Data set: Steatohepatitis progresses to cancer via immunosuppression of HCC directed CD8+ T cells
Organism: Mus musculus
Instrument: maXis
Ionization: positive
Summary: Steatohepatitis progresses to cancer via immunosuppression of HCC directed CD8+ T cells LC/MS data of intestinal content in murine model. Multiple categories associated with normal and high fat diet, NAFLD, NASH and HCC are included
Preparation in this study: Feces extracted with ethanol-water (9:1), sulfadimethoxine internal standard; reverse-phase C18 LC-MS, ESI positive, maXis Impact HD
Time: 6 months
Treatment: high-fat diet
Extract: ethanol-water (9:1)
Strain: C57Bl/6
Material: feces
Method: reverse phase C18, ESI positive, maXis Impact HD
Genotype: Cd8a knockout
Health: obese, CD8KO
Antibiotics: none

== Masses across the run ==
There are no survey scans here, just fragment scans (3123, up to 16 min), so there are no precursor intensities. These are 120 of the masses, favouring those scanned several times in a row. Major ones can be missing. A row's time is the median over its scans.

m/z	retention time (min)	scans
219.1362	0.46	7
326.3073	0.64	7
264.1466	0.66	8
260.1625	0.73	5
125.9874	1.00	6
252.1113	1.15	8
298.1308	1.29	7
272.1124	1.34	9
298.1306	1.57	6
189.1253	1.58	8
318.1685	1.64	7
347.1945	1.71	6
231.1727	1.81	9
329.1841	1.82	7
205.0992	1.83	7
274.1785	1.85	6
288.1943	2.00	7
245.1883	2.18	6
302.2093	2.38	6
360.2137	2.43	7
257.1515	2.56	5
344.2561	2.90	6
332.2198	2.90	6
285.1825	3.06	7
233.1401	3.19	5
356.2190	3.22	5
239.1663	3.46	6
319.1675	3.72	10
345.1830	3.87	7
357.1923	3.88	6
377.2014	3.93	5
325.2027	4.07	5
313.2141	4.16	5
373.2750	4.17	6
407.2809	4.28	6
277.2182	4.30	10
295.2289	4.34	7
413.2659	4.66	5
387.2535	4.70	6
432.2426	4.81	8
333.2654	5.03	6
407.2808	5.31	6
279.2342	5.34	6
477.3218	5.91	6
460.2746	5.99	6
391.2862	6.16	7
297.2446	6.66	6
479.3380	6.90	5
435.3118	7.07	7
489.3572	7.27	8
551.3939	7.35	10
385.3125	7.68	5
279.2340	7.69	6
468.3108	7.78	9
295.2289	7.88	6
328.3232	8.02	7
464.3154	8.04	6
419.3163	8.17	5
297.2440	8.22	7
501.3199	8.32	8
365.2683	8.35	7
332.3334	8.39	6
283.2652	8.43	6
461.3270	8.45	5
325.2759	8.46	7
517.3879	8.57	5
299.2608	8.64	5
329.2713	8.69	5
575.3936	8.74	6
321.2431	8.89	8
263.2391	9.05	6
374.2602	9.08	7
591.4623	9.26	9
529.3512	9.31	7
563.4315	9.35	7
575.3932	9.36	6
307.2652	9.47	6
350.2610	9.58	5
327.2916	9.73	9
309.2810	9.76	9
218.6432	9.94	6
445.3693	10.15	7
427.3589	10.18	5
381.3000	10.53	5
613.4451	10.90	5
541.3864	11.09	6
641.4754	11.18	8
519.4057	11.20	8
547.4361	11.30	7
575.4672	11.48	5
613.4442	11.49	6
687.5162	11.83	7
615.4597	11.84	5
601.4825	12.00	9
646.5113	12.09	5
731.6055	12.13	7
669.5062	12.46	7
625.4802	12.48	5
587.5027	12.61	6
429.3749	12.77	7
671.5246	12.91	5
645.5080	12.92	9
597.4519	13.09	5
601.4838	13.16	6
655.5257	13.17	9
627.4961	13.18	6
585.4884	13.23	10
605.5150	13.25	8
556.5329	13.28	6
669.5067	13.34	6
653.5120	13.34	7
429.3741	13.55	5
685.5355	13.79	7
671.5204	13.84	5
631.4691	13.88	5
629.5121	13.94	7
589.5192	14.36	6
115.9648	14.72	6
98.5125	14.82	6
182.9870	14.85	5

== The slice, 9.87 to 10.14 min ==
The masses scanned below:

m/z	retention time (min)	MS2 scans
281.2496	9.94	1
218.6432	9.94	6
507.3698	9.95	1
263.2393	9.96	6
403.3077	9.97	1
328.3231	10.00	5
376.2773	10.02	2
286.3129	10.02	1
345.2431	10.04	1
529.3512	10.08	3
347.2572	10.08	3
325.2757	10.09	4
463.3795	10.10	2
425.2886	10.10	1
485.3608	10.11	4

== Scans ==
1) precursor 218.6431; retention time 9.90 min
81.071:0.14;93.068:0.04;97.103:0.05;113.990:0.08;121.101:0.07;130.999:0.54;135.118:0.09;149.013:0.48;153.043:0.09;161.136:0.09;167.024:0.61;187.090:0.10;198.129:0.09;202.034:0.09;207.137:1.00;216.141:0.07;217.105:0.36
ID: Not annotated.

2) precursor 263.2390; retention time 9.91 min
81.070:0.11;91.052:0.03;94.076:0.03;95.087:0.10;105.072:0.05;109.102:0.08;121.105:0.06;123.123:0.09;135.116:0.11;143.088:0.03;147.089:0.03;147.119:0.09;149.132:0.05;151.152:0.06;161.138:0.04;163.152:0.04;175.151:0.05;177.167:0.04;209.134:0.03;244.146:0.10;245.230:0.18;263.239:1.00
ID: Ion formula probably C18H31O+.

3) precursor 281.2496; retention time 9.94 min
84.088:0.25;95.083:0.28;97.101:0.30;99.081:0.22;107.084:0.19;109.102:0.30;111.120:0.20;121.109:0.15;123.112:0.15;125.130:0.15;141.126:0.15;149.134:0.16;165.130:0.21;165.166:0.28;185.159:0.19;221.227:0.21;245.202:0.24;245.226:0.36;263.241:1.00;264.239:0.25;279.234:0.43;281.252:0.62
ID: The ion is C18H33O2+.

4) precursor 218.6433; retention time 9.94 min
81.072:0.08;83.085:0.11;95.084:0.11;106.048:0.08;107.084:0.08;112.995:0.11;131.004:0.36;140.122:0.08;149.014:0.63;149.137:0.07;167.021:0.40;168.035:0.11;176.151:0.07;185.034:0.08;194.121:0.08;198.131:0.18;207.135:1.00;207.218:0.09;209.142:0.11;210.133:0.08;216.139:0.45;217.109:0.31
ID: Unassigned.

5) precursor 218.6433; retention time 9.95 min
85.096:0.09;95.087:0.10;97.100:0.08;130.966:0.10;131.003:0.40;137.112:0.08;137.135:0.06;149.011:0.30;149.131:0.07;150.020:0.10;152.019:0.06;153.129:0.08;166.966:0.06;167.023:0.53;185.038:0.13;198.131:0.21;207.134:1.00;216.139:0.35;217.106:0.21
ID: Unassigned.

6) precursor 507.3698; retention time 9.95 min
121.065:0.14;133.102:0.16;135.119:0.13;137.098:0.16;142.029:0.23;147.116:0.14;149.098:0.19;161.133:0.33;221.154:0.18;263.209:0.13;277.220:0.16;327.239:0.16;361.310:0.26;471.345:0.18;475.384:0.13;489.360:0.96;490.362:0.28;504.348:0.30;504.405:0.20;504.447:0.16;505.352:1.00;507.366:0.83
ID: Ion formula probably C30H51O6+.

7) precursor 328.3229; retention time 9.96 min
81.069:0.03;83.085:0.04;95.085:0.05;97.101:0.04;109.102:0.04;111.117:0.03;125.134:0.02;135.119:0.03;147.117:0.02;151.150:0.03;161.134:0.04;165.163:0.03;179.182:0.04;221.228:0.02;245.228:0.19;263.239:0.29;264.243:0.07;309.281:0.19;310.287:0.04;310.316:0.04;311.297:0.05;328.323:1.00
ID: The ion is C20H42NO2+.

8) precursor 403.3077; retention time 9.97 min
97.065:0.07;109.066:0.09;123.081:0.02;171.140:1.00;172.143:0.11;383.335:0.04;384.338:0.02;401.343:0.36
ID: [M+H]+ of C22H42O6; best candidate, uncertain: Triethylene glycol bis(2-ethylhexanoate), CCCCC(CC)C(=O)OCCOCCOCCOC(=O)C(CC)CCCC. Confidence 0.65.
Assigned peaks:
  97.065 C6H9O+
  109.066 C7H9O+
  171.140 C10H19O2+
Possible structures for C22H42O6 [M+H]+ (probability):
  Triethylene glycol bis(2-ethylhexanoate), CCCCC(CC)C(=O)OCCOCCOCCOC(=O)C(CC)CCCC: 0.65
  other: 0.35

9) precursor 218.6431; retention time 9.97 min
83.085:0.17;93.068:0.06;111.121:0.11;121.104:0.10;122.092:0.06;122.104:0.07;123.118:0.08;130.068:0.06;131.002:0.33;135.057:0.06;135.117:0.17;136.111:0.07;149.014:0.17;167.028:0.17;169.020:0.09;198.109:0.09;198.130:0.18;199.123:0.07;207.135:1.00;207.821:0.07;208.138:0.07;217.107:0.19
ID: No annotation.

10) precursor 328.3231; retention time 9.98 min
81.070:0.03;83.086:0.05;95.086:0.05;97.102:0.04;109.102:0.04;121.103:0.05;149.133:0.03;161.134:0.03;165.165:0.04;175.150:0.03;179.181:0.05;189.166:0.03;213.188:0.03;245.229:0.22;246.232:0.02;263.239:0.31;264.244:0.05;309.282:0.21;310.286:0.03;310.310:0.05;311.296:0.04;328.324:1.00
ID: Likely formula C20H41NO2 ([M+H]+, ion C20H42NO2+).

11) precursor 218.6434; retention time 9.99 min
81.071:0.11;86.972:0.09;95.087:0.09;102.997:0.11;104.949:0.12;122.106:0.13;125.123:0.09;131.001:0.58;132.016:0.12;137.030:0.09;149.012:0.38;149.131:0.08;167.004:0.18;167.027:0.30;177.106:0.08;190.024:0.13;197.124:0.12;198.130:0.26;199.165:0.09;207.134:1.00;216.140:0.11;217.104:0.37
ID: No confident match or formula.

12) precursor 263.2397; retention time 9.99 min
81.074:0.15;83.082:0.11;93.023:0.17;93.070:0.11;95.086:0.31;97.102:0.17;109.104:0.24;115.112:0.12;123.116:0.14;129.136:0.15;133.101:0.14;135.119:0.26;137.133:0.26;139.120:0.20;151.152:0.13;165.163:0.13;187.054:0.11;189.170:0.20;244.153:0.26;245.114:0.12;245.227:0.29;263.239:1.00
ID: Ion formula probably C18H31O+.

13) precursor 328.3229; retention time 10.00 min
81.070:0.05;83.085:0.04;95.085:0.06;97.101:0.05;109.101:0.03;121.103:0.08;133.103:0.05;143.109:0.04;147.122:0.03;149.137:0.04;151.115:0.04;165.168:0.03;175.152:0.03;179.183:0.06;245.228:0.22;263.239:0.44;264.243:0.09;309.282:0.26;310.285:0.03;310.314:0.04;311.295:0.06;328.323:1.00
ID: The ion is C20H42NO2+.

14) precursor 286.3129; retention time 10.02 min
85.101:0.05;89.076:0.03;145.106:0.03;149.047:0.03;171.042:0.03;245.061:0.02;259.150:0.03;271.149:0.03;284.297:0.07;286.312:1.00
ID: Ion formula probably C18H40NO+. A better scan would help confirm this.

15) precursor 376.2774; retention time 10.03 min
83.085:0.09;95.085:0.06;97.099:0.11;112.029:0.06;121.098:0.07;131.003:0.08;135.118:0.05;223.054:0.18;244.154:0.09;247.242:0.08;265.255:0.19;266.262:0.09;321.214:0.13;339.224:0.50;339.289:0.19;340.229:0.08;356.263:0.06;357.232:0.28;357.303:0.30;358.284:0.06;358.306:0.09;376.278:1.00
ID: By mass alone: 135.118 C10H15+, 83.085 C6H11+.

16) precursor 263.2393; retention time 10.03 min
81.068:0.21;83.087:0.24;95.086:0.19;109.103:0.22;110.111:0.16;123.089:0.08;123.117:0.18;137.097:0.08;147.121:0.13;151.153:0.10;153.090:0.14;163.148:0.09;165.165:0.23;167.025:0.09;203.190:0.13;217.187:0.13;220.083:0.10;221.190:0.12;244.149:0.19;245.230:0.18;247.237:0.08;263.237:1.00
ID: Ion formula probably C18H31O+.

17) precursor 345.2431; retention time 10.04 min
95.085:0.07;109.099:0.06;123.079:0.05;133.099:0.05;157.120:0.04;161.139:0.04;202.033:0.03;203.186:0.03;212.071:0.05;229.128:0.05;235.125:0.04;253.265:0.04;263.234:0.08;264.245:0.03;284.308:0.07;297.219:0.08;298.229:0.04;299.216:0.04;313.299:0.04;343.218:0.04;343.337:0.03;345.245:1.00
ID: Ion formula probably C22H33O3+. A better scan would help confirm this.

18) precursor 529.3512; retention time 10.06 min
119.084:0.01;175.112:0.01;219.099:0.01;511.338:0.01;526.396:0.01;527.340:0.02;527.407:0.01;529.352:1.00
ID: Ion formula probably C30H50NaO6+. Confidence 0.59.
Assigned peaks:
  219.099 C11H16NaO3+
  511.338 C30H48NaO5+ (H2O lost)
  529.352 C30H50NaO6+ precursor
Possible structures for C30H50O6 [M+Na]+ (probability):
  Cordianol a, CC(=CC(O)C(O)C(C)(C)O)C1CCC2(C)C1CC(O)C1C34CCC(O)(OC3)C(C)(C)C4CCC12C: 0.20
  other: 0.80

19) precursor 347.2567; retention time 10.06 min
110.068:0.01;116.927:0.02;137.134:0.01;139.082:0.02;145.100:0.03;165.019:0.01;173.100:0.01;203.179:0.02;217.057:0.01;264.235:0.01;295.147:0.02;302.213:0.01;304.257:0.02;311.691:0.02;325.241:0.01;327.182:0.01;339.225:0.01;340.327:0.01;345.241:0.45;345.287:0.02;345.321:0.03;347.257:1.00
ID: Ion formula probably C20H36NaO3+. A better scan would help confirm this.

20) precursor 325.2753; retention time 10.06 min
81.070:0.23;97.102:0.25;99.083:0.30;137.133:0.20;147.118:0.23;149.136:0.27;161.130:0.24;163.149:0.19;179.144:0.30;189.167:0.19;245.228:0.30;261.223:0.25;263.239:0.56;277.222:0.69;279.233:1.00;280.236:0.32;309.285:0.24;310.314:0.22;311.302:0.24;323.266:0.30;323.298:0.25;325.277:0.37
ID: Ion formula probably C20H37O3+. Confidence 0.84.
Assigned peaks:
  81.070 C6H9+
  97.102 C7H13+
  137.133 C10H17+
  147.118 C11H15+
  163.149 C12H19+
  179.144 C12H19O+
  245.228 C18H29+
  261.223 C18H29O+
  263.239 C18H31O+ (C2H6O2 lost)
  279.233 C18H31O2+ (C2H6O lost)
  325.277 C20H37O3+ precursor
Possible structures for C20H36O3 [M+H]+ (probability):
  ethyl (9Z,12Z)-octadeca-9,12-dieneperoxoate, CCCCCC=CCC=CCCCCCCCC(=O)OOCC: 0.18
  methoxymethyl (9Z,12Z)-octadeca-9,12-dienoate, CCCCCC=CCC=CCCCCCCCC(=O)OCOC: 0.05
  1-hydroxyethyl (9Z,12Z)-octadeca-9,12-dienoate, CCCCCC=CCC=CCCCCCCCC(=O)OC(C)O: 0.03
  other: 0.74

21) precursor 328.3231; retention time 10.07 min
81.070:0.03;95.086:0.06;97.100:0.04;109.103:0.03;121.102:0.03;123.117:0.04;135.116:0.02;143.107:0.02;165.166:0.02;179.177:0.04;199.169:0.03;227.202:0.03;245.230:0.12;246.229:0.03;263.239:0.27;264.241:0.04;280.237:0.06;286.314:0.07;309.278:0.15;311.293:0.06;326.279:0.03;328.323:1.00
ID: Likely formula C20H41NO2 ([M+H]+, ion C20H42NO2+).

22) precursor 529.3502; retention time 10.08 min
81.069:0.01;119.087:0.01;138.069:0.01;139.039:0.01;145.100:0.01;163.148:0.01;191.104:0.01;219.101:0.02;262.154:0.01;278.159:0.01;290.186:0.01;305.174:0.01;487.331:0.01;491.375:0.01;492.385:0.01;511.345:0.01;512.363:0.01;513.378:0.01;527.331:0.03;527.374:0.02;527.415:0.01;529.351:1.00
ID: Ion formula probably C30H50NaO6+. A better scan would help confirm this. Confidence 0.80.
Assigned peaks:
  119.087 C9H11+
  139.039 C7H7O3+
  191.104 C10H16NaO2+
  511.345 C30H48NaO5+ (H2O lost)
  529.351 C30H50NaO6+ precursor

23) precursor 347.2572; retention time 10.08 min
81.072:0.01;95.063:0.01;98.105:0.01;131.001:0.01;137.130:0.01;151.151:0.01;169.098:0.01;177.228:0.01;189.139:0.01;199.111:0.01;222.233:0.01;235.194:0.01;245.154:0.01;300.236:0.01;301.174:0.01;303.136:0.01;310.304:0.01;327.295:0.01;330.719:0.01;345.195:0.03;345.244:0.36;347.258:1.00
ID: Ion formula probably C20H36NaO3+. A better scan would help confirm this.

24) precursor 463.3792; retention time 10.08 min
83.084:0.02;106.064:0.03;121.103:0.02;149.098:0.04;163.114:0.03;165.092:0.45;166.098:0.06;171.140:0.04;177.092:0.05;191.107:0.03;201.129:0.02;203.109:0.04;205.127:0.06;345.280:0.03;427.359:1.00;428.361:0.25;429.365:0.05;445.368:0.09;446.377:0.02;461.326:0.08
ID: [M+H]+ of C29H50O4; a weak lead is Cc1c(C)c2c(c(C)c1O)CCC(C)(CCCC(C)CCCC(C)(O)CCCC(C)(C)O)O2 or something close to it. Confidence 0.51. Class: Prenol lipids.
Assigned peaks:
  165.092 C10H13O2+
  171.140 C10H19O2+
  177.092 C11H13O2+
  427.359 C29H47O2+ (2 H2O lost)
  445.368 C29H49O3+ (H2O lost)
Possible structures for C29H50O4 [M+H]+ (probability):
  Cc1c(C)c2c(c(C)c1O)CCC(C)(CCCC(C)CCCC(C)(O)CCCC(C)(C)O)O2: 0.37
  CC1=C(C)C(=O)C(CCC(C)(O)CCCC(C)CCCC(C)CCCC(C)(C)O)=C(C)C1=O: 0.10
  Cc1c(C)c2c(c(C)c1O)CCC(C)(CCCC(C)CC(O)CC(C)CCCC(C)(C)O)O2: 0.09
  Cc1c(C)c2c(c(C)c1O)CC(O)C(C)(CCCC(C)CCCC(C)CCCC(C)CO)O2 (in silico): 0.04
  other: 0.40

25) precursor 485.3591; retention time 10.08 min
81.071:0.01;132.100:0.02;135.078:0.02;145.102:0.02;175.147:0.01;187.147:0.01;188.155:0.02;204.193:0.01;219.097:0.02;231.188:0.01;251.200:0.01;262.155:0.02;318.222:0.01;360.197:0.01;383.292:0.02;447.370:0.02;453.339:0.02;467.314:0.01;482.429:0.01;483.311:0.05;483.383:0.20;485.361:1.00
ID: Appears at about the same time as scan 24, and together they fit one molecule, C29H50O4, as [M+H]+ there and [M+Na]+ here. From this scan alone: Ion formula probably C31H49O4+. A better scan would help confirm this.

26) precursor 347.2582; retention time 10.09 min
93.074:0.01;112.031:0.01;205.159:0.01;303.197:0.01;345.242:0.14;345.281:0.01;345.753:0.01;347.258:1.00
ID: Ion formula probably C20H36NaO3+. A better scan would help confirm this.

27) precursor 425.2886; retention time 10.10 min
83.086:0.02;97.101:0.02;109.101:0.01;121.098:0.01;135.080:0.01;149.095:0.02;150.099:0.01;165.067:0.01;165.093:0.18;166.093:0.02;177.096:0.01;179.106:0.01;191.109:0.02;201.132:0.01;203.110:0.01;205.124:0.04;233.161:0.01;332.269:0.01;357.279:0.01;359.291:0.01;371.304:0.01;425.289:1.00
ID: By mass alone: 97.101 C7H13+, 83.086 C6H11+.

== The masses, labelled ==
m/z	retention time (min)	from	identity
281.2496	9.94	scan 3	probably C18H33O2+
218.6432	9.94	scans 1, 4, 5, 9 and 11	unassigned
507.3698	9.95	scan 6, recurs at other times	tentatively C30H51O6+ (perhaps background, or a peak's tail)
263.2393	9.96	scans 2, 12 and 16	tentatively C18H31O+
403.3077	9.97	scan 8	tentatively Triethylene glycol bis(2-ethylhexanoate), C22H42O6 [M+H]+, usually a lab contaminant
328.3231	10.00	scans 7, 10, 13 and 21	probably C20H41NO2 [M+H]+
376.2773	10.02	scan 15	unassigned
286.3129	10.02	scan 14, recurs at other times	tentatively C18H40NO+ (perhaps background, or a peak's tail)
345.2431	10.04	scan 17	tentatively C22H33O3+
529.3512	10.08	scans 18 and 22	tentatively C30H50NaO6+
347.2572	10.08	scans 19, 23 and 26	tentatively C20H36NaO3+
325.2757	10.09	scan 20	tentatively C20H37O3+
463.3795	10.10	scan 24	tentatively Cc1c(C)c2c(c(C)c1O)CCC(C)(CCCC(C)CCCC(C)(O)CCCC(C)(C)O)O2 or an isomer, C29H50O4 [M+H]+
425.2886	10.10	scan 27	unassigned
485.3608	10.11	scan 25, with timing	tentatively C31H49O4+, though it may just be [M+Na]+ of the molecule that gives 463.3795 (C29H50O4)